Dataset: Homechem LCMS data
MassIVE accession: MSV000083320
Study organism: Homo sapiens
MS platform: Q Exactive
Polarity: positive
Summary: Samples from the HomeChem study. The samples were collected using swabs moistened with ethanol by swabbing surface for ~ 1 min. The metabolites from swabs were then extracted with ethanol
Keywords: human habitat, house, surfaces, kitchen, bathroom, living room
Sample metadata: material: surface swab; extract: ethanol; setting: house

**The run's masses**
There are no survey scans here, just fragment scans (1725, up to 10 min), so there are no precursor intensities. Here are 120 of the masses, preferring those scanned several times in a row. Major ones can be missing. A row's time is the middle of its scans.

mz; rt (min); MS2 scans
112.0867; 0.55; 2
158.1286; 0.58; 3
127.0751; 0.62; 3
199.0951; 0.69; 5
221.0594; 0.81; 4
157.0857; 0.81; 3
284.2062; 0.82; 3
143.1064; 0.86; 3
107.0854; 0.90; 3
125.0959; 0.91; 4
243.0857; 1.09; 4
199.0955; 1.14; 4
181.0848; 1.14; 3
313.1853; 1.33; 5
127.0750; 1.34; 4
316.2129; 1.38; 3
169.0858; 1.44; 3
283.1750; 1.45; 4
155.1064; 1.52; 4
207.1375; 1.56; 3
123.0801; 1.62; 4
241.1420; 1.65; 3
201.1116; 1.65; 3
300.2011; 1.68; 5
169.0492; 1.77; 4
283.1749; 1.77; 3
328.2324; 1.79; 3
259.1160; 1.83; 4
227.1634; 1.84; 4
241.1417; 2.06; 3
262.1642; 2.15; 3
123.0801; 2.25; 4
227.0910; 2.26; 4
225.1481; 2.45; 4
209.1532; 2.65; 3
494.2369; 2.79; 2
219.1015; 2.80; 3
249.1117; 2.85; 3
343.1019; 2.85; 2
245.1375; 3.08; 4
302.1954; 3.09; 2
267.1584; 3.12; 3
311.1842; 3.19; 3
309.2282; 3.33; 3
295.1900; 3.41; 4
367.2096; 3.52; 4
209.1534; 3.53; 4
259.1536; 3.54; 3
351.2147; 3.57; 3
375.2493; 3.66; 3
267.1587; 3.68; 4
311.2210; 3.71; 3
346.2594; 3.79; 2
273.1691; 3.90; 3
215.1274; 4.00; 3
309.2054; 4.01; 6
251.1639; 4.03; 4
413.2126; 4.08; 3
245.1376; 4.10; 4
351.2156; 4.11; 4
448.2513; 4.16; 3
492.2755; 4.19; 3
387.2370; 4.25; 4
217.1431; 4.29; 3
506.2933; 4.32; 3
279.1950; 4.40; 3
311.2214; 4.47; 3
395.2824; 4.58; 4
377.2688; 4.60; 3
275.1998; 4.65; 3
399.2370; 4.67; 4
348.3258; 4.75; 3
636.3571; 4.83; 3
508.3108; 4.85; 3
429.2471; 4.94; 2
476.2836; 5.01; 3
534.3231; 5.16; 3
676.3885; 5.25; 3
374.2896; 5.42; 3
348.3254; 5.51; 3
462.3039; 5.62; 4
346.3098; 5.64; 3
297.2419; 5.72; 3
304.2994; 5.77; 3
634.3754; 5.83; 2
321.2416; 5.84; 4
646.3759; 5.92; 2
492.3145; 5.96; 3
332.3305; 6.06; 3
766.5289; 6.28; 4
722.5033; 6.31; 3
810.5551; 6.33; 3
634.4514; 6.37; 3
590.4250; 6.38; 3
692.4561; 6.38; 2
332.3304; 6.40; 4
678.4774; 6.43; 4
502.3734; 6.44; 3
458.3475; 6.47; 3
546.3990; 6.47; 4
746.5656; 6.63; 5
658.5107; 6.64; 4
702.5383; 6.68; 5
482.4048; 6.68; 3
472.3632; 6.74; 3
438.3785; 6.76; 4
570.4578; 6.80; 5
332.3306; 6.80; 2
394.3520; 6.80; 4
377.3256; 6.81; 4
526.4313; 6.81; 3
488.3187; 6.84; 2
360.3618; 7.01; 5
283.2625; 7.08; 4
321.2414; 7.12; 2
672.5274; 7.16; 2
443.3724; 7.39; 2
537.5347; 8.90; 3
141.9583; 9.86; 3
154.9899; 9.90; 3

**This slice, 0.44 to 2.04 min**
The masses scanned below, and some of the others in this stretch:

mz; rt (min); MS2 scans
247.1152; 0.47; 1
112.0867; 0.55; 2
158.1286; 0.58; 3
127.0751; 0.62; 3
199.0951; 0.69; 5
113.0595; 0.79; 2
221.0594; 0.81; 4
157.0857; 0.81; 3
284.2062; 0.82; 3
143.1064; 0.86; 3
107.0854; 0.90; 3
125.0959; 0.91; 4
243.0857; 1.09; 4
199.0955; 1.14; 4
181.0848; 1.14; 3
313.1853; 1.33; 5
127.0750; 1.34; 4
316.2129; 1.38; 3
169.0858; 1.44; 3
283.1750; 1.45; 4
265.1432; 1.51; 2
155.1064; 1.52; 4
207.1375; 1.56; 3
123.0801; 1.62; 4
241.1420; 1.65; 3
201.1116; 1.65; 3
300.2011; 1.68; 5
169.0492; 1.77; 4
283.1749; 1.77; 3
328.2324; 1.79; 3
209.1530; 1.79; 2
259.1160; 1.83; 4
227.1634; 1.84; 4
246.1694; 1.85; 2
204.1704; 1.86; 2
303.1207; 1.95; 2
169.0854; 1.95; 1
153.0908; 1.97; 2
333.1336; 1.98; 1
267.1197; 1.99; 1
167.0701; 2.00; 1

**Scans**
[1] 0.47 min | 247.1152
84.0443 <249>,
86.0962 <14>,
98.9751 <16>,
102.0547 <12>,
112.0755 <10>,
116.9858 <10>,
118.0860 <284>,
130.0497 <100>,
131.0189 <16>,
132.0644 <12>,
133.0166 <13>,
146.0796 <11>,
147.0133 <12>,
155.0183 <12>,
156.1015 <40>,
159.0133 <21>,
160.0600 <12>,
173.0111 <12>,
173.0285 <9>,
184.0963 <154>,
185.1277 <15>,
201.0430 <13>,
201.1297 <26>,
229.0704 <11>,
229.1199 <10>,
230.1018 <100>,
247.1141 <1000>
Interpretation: Tentative composition C9H20NaO6+. This ion alone may not settle the call.

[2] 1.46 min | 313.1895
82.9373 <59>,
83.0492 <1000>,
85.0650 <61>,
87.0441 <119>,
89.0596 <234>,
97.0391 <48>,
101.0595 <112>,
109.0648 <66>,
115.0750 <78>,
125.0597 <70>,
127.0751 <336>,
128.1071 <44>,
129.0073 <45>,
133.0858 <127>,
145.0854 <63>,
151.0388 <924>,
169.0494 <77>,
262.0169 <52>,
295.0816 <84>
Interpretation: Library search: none. No formula scored well. By mass alone: 133.0858 C6H13O3+, 127.0751 C7H11O2+, 125.0597 C7H9O2+, 115.0750 C6H11O2+, 109.0648 C7H9O+, 101.0595 C5H9O2+, 89.0596 C4H9O2+, 87.0441 C4H7O2+, 85.0650 C5H9O+, 83.0492 C5H7O+.

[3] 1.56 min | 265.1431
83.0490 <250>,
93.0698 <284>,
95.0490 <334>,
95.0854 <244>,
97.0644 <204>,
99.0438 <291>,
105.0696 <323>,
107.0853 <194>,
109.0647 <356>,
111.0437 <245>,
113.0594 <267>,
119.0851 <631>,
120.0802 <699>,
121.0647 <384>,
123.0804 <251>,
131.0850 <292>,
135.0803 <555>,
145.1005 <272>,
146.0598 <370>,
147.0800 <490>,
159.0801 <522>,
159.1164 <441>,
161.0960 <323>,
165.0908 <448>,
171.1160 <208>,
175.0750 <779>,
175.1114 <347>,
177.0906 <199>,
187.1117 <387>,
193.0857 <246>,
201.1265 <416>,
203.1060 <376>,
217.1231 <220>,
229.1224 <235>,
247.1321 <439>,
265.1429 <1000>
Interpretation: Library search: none. No formula scored well. Mass differences fit H2O to 247.1321, 2 H2O to 229.1224, CH2O2 + H2O to 201.1265, C6H10O4 to 119.0851. By mass alone: 171.1160 C13H15+, 159.1164 C12H15+, 145.1005 C11H13+, 131.0850 C10H11+, 123.0804 C8H11O+, 121.0647 C8H9O+, 120.0802 C8H10N+, 119.0851 C9H11+, 113.0594 C6H9O2+, 111.0437 C6H7O2+, 109.0647 C7H9O+, 107.0853 C8H11+, 105.0696 C8H9+, 99.0438 C5H7O2+, 97.0644 C6H9O+, 95.0854 C7H11+, 95.0490 C6H7O+, 93.0698 C7H9+, 83.0490 C5H7O+.

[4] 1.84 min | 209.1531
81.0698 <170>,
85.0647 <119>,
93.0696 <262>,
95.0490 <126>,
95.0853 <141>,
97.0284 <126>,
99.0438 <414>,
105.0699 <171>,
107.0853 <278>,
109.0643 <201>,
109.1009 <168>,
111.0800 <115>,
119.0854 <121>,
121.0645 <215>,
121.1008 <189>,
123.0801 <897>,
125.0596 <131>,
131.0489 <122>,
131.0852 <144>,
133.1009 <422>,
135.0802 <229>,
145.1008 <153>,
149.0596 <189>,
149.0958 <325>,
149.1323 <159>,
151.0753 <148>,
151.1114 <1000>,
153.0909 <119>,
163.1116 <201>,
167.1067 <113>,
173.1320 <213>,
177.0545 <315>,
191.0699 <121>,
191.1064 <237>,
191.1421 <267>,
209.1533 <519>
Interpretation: The ion is C13H21O2+.
Peak assignments:
  209.1533: precursor
  191.1421: C13H19O+ (H2O lost)
  173.1320: C13H17+ (2 H2O lost)
  167.1067: C10H15O2+ (C3H6 lost)
  163.1116: C11H15O+ (C2H6O lost)
  153.0909: C9H13O2+ (C4H8 lost)
  151.1114: C10H15O+ (C3H6O lost)
  151.0753: C9H11O2+ (C4H10 lost)
  149.1323: C11H17+ (C2H4O2 lost)
  149.0958: C10H13O+ (C3H8O lost)
  145.1008: C11H13+
  133.1009: C10H13+ (C3H8O2 lost)
  131.0852: C10H11+
  125.0596: C7H9O2+ (C6H12 lost)
  123.0801: C8H11O+ (C5H10O lost)
  121.1008: C9H13+ (C4H8O2 lost)
  121.0645: C8H9O+ (C5H12O lost)
  119.0854: C9H11+ (C4H10O2 lost)
  111.0800: C7H11O+ (C6H10O lost)
  109.1009: C8H13+ (C5H8O2 lost)
  109.0643: C7H9O+ (C6H12O lost)
  107.0853: C8H11+ (C5H10O2 lost)
  105.0699: C8H9+ (C5H12O2 lost)
  99.0438: C5H7O2+ (C8H14 lost)
  97.0284: C5H5O2+ (C8H16 lost)
  95.0853: C7H11+ (C6H10O2 lost)
  95.0490: C6H7O+ (C7H14O lost)
  93.0696: C7H9+ (C6H12O2 lost)
  85.0647: C5H9O+ (C8H12O lost)
  81.0698: C6H9+ (C7H12O2 lost)

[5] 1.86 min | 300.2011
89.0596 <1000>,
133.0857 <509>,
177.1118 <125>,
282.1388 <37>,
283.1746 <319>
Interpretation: C12H26O7, seen as [M+NH4]+; assigned to Hexaethylene glycol, OCCOCCOCCOCCOCCOCCO. Likely class: Organooxygen compounds.
Peak assignments:
  283.1746: C12H27O7+ (NH3 lost)
  133.0857: C6H13O3+ (*CCOCCOCCO)
  89.0596: C4H9O2+ (*CCOCCO)
Ranked candidates for C12H26O7 [M+NH4]+:
  Hexaethylene glycol, OCCOCCOCCOCCOCCOCCO: 0.95
  something else: 0.05

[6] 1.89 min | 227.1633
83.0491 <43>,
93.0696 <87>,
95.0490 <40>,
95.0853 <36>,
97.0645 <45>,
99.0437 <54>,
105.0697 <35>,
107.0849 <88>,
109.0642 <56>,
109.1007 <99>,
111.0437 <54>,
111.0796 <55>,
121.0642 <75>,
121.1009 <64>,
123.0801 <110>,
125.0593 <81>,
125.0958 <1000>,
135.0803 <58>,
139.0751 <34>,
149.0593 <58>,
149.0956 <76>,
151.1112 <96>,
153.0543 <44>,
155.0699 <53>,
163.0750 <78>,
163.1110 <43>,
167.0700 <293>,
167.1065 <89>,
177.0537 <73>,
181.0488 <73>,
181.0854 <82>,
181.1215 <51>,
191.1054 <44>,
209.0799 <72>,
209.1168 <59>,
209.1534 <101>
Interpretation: C13H23O3+; most likely C13H22O3 as [M+H]+. No structure assigned.
Peak assignments:
  209.1534: C13H21O2+ (H2O lost)
  181.1215: C11H17O2+ (C2H6O lost)
  167.1065: C10H15O2+ (C3H8O lost)
  163.1110: C11H15O+
  155.0699: C8H11O3+ (C5H12 lost)
  151.1112: C10H15O+ (C3H8O2 lost)
  149.0956: C10H13O+
  125.0593: C7H9O2+ (C6H14O lost)
  123.0801: C8H11O+ (C5H12O2 lost)
  121.1009: C9H13+ (C4H10O3 lost)
  121.0642: C8H9O+
  111.0796: C7H11O+ (C6H12O2 lost)
  111.0437: C6H7O2+ (C7H16O lost)
  109.1007: C8H13+ (C5H10O3 lost)
  109.0642: C7H9O+ (C6H14O2 lost)
  107.0849: C8H11+ (C5H12O3 lost)
  99.0437: C5H7O2+ (C8H16O lost)
  97.0645: C6H9O+ (C7H14O2 lost)
  95.0490: C6H7O+ (C7H16O2 lost)
  93.0696: C7H9+ (C6H14O3 lost)
  83.0491: C5H7O+ (C8H16O2 lost)

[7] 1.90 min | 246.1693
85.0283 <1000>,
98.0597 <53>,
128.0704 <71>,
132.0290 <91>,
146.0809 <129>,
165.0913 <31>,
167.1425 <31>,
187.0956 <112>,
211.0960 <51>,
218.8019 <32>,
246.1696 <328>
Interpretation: Tentative composition C12H24NO4+.
Peak assignments:
  246.1696: precursor
  187.0956: C9H15O4+ (C3H9N lost)
  146.0809: C6H12NO3+ (C6H12O lost)
  132.0290: C4H6NO4+ (C8H18 lost)
  128.0704: C6H10NO2+ (C6H14O2 lost)
  98.0597: C5H8NO+ (C7H16O3 lost)
  85.0283: C4H5O2+ (C8H19NO2 lost)

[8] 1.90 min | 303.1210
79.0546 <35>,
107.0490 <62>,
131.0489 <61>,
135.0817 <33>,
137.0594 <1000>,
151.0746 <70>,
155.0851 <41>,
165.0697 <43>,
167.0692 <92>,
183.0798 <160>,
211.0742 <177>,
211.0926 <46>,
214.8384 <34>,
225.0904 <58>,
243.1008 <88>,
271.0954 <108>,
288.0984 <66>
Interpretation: The ion is C17H19O5+.
Peak assignments:
  271.0954: C16H15O4+ (CH4O lost)
  243.1008: C15H15O3+ (C2H4O2 lost)
  225.0904: C15H13O2+ (C2H6O3 lost)
  211.0742: C14H11O2+ (C3H8O3 lost)
  183.0798: C13H11O+ (C4H8O4 lost)
  167.0692: C9H11O3+ (C8H8O2 lost)
  165.0697: C13H9+ (C4H10O5 lost)
  155.0851: C12H11+ (C5H8O5 lost)
  151.0746: C9H11O2+ (C8H8O3 lost)
  137.0594: C8H9O2+ (C9H10O3 lost)
  131.0489: C9H7O+ (C8H12O4 lost)
  107.0490: C7H7O+ (C10H12O4 lost)
Ranked candidates for C17H18O5 [M+H]+:
  COc1cc(C2Oc3cc(OC)c(O)cc3C2C)ccc1O: 0.09
  Griffithane D, COC1=CC(=O)C(CCCc2ccc(O)c(OC)c2)=CC1=O: 0.08
  COC1=CC(=O)C(C(C)Cc2ccc(OC)c(O)c2)=CC1=O: 0.05
  something else: 0.78

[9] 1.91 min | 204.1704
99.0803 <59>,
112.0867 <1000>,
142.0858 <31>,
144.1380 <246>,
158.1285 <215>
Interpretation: Tentative composition C9H22N3O2+.
Peak assignments:
  158.1285: C7H16N3O+ (C2H6O lost)
  144.1380: C8H18NO+ (CH4N2O lost)
  112.0867: C5H10N3+
  99.0803: C6H11O+ (C3H11N3O lost)
Ranked candidates for C9H21N3O2 [M+H]+:
  2-(4,4-diethoxybutyl)guanidine, CCOC(CCCN=C(N)N)OCC: 0.42
  something else: 0.58

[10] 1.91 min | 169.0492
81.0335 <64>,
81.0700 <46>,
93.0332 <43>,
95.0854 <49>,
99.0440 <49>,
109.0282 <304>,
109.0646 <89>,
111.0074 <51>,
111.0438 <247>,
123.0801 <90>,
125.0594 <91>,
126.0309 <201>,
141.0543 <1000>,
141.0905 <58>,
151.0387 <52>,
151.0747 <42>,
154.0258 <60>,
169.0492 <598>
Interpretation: The ion is C8H9O4+.
Peak assignments:
  169.0492: precursor
  151.0387: C8H7O3+ (H2O lost)
  141.0543: C7H9O3+ (CO lost)
  126.0309: C6H6O3+•
  125.0594: C7H9O2+ (CO2 lost)
  111.0438: C6H7O2+ (C2H2O2 lost)
  111.0074: C5H3O3+ (C3H6O lost)
  109.0282: C6H5O2+ (C2H4O2 lost)
  99.0440: C5H7O2+ (C3H2O2 lost)
  93.0332: C6H5O+ (C2H4O3 lost)
  81.0700: C6H9+ (C2O4 lost)
  81.0335: C5H5O+ (C3H4O3 lost)

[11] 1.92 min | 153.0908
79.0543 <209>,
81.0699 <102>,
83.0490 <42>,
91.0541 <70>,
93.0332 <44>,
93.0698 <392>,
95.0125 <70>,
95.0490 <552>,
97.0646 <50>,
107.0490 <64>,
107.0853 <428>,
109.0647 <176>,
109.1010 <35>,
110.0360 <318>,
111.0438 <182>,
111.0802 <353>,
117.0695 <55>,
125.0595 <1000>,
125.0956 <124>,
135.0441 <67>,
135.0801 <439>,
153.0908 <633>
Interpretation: The ion is C9H13O2+.
Peak assignments:
  153.0908: precursor
  125.0595: C7H9O2+ (C2H4 lost)
  117.0695: C9H9+ (2 H2O lost)
  111.0802: C7H11O+ (C2H2O lost)
  111.0438: C6H7O2+ (C3H6 lost)
  110.0360: C6H6O2+•
  109.0647: C7H9O+ (C2H4O lost)
  107.0853: C8H11+ (CH2O2 lost)
  107.0490: C7H7O+ (C2H6O lost)
  97.0646: C6H9O+ (C3H4O lost)
  95.0490: C6H7O+ (C3H6O lost)
  95.0125: C5H3O2+ (C4H10 lost)
  93.0698: C7H9+ (C2H4O2 lost)
  93.0332: C6H5O+ (C3H8O lost)
  91.0541: C7H7+ (C2H6O2 lost)
  83.0490: C5H7O+ (C4H6O lost)
  81.0699: C6H9+ (C3H4O2 lost)
  79.0543: C6H7+ (C3H6O2 lost)

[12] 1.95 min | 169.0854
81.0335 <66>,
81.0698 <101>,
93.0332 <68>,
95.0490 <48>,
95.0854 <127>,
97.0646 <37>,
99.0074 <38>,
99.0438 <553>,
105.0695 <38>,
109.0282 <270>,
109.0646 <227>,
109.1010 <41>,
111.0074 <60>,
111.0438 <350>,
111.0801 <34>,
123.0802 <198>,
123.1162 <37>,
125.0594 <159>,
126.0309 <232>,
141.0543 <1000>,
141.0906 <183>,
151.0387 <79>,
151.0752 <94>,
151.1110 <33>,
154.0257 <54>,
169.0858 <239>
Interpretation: The ion is C9H13O3+.
Peak assignments:
  169.0858: precursor
  151.0752: C9H11O2+ (H2O lost)
  141.0906: C8H13O2+ (CO lost)
  141.0543: C7H9O3+ (C2H4 lost)
  126.0309: C6H6O3+•
  125.0594: C7H9O2+ (C2H4O lost)
  123.0802: C8H11O+ (CH2O2 lost)
  111.0438: C6H7O2+ (C3H6O lost)
  111.0074: C5H3O3+ (C4H10 lost)
  109.0646: C7H9O+ (C2H4O2 lost)
  109.0282: C6H5O2+ (C3H8O lost)
  99.0438: C5H7O2+ (C4H6O lost)
  95.0854: C7H11+ (C2H2O3 lost)
  95.0490: C6H7O+ (C3H6O2 lost)
  93.0332: C6H5O+ (C3H8O2 lost)
  81.0698: C6H9+ (C3H4O3 lost)
  81.0335: C5H5O+ (C4H8O2 lost)

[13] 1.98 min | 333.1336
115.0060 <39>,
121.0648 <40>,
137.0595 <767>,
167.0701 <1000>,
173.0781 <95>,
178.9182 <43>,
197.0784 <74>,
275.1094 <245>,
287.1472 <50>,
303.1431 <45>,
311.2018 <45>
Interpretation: The ion is C18H21O6+. This scan alone may not settle the call.
Peak assignments:
  167.0701: C9H11O3+ (C9H10O3 lost)
  137.0595: C8H9O2+ (C10H12O4 lost)
  121.0648: C8H9O+

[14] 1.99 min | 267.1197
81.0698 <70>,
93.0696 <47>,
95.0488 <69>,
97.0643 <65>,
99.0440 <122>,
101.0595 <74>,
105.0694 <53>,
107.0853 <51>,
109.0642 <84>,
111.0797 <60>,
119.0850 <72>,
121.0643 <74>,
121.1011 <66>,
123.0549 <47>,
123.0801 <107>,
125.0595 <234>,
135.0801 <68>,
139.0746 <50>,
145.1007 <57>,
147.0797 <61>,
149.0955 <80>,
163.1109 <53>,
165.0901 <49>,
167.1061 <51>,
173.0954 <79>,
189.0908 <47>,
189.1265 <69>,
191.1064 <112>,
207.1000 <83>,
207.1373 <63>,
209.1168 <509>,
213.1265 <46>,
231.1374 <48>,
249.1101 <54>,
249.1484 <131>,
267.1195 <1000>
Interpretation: C12H20NaO5+; most likely C12H20O5 as [M+Na]+. No structure assigned.
Peak assignments:
  267.1195: precursor
  249.1101: C12H18NaO4+ (H2O lost)
  209.1168: C12H17O3+
  191.1064: C12H15O2+
  189.0908: C12H13O2+
  173.0954: C12H13O+
  167.1061: C10H15O2+ (C2H5NaO3 lost)
  165.0901: C10H13O2+
  163.1109: C11H15O+
  149.0955: C10H13O+
  147.0797: C10H11O+
  145.1007: C11H13+
  139.0746: C8H11O2+ (C4H9NaO3 lost)
  125.0595: C7H9O2+ (C5H11NaO3 lost)
  123.0801: C8H11O+ (C4H9NaO4 lost)
  121.1011: C9H13+ (C3H7NaO5 lost)
  121.0643: C8H9O+
  119.0850: C9H11+
  111.0797: C7H11O+ (C5H9NaO4 lost)
  109.0642: C7H9O+ (C5H11NaO4 lost)
  107.0853: C8H11+ (C4H9NaO5 lost)
  105.0694: C8H9+
  101.0595: C5H9O2+ (C7H11NaO3 lost)
  99.0440: C5H7O2+ (C7H13NaO3 lost)
  97.0643: C6H9O+ (C6H11NaO4 lost)
  95.0488: C6H7O+ (C6H13NaO4 lost)
  93.0696: C7H9+ (C5H11NaO5 lost)
  81.0698: C6H9+ (C6H11NaO5 lost)

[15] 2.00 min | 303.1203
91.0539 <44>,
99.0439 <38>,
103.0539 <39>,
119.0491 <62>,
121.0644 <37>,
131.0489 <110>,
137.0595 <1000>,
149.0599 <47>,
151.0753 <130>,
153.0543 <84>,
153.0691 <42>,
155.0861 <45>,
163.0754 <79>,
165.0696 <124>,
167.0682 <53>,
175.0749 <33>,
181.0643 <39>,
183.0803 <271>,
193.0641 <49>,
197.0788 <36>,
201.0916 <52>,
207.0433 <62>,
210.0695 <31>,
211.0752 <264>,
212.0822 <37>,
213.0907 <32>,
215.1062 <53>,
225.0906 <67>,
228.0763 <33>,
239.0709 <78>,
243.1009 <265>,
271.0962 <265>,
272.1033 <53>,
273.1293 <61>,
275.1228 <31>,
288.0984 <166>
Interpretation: Tentative composition C17H19O5+. This scan alone may not settle the call.
Peak assignments:
  288.0984: C16H16O5+•
  271.0962: C16H15O4+ (CH4O lost)
  243.1009: C15H15O3+ (C2H4O2 lost)
  239.0709: C15H11O3+
  225.0906: C15H13O2+ (C2H6O3 lost)
  215.1062: C14H15O2+ (C3H4O3 lost)
  211.0752: C14H11O2+ (C3H8O3 lost)
  201.0916: C13H13O2+ (C4H6O3 lost)
  193.0641: C14H9O+
  183.0803: C13H11O+ (C4H8O4 lost)
  165.0696: C13H9+ (C4H10O5 lost)
  163.0754: C10H11O2+ (C7H8O3 lost)
  155.0861: C12H11+ (C5H8O5 lost)
  153.0691: C12H9+ (C5H10O5 lost)
  153.0543: C8H9O3+ (C9H10O2 lost)
  151.0753: C9H11O2+ (C8H8O3 lost)
  149.0599: C9H9O2+ (C8H10O3 lost)
  137.0595: C8H9O2+ (C9H10O3 lost)
  131.0489: C9H7O+ (C8H12O4 lost)
  119.0491: C8H7O+ (C9H12O4 lost)
  91.0539: C7H7+

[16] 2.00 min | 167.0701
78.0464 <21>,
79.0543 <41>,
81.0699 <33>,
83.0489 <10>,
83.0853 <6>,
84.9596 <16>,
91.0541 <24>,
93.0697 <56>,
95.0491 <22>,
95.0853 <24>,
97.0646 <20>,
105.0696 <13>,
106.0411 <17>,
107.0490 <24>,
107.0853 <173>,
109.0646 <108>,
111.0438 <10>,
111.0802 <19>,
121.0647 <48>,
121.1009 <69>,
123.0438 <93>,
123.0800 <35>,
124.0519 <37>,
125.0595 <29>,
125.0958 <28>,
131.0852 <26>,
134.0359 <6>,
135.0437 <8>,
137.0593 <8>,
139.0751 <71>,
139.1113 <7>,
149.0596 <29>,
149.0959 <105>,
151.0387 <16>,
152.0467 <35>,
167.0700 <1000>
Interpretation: C9H11O3+; most likely C9H10O3 as [M+H]+. No structure assigned.
Peak assignments:
  167.0700: precursor
  152.0467: C8H8O3+•
  151.0387: C8H7O3+ (CH4 lost)
  149.0596: C9H9O2+ (H2O lost)
  139.0751: C8H11O2+ (CO lost)
  137.0593: C8H9O2+ (CH2O lost)
  135.0437: C8H7O2+ (CH4O lost)
  125.0595: C7H9O2+ (C2H2O lost)
  124.0519: C7H8O2+•
  123.0800: C8H11O+ (CO2 lost)
  123.0438: C7H7O2+ (C2H4O lost)
  121.0647: C8H9O+ (CH2O2 lost)
  111.0802: C7H11O+ (C2O2 lost)
  111.0438: C6H7O2+ (C3H4O lost)
  109.0646: C7H9O+ (C2H2O2 lost)
  107.0490: C7H7O+ (C2H4O2 lost)
  105.0696: C8H9+ (CH2O3 lost)
  97.0646: C6H9O+ (C3H2O2 lost)
  95.0853: C7H11+ (C2O3 lost)
  95.0491: C6H7O+ (C3H4O2 lost)
  93.0697: C7H9+ (C2H2O3 lost)
  91.0541: C7H7+ (C2H4O3 lost)
  83.0489: C5H7O+ (C4H4O2 lost)
  81.0699: C6H9+ (C3H2O3 lost)
  79.0543: C6H7+ (C3H4O3 lost)
  78.0464: C6H6+•

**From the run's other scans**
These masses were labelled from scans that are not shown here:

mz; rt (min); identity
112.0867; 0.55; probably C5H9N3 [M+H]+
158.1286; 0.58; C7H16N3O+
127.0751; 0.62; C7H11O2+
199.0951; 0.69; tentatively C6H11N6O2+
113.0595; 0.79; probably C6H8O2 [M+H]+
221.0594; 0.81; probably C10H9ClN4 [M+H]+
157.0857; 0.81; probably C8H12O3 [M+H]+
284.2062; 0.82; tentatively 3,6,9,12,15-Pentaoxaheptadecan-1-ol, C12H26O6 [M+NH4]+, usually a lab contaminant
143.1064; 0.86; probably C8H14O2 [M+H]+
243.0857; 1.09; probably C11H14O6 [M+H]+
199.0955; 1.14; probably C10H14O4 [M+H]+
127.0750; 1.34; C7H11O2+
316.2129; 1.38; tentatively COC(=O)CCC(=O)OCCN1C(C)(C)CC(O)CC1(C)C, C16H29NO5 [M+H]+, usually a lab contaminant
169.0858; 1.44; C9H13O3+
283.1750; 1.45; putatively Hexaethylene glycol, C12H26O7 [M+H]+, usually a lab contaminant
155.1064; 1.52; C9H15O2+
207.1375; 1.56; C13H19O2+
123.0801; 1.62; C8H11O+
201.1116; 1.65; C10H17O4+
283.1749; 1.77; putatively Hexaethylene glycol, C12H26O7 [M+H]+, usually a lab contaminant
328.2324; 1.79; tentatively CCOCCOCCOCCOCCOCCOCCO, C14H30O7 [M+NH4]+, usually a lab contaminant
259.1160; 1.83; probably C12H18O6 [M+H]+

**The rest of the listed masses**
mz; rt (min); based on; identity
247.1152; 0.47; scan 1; tentatively C9H20NaO6+
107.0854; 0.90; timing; probably [M+H-2H2O]+ of the molecule that gives 143.1064 (C8H14O2)
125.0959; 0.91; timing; probably [M+H-H2O]+ of the molecule that gives 143.1064 (C8H14O2)
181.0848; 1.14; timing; probably [M+H-H2O]+ of the molecule that gives 199.0955 (C10H14O4)
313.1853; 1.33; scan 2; unassigned
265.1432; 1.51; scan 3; unassigned
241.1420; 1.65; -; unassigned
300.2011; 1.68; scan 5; Hexaethylene glycol, C12H26O7 [M+NH4]+, usually a lab contaminant
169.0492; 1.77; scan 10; C8H9O4+
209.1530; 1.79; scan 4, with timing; probably [M+H-H2O]+ of the molecule that gives 227.1634 (C13H22O3)
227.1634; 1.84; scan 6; probably C13H22O3 [M+H]+
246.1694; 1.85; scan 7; tentatively C12H24NO4+
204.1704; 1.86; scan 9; tentatively C9H22N3O2+
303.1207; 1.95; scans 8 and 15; C17H19O5+
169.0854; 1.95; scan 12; C9H13O3+
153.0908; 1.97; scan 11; C9H13O2+
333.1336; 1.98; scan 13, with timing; probably [2M+H]+ of the molecule that gives 167.0701 (C9H10O3)
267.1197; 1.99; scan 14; probably C12H20O5 [M+Na]+
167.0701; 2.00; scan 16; probably C9H10O3 [M+H]+

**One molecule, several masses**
- At 0.86 min, 3 masses probably come from one molecule, C8H14O2: 143.1064 [M+H]+, 125.0959 [M+H-H2O]+ and 107.0854 [M+H-2H2O]+.
- At 1.14 min, 2 masses probably come from one molecule, C10H14O4: 199.0955 [M+H]+ and 181.0848 [M+H-H2O]+.
- At 1.84 min, 2 masses probably come from one molecule, C13H22O3: 227.1634 [M+H]+ and 209.1530 [M+H-H2O]+.
- At 2.00 min, 2 masses probably come from one molecule, C9H10O3: 167.0701 [M+H]+ and 333.1336 [2M+H]+.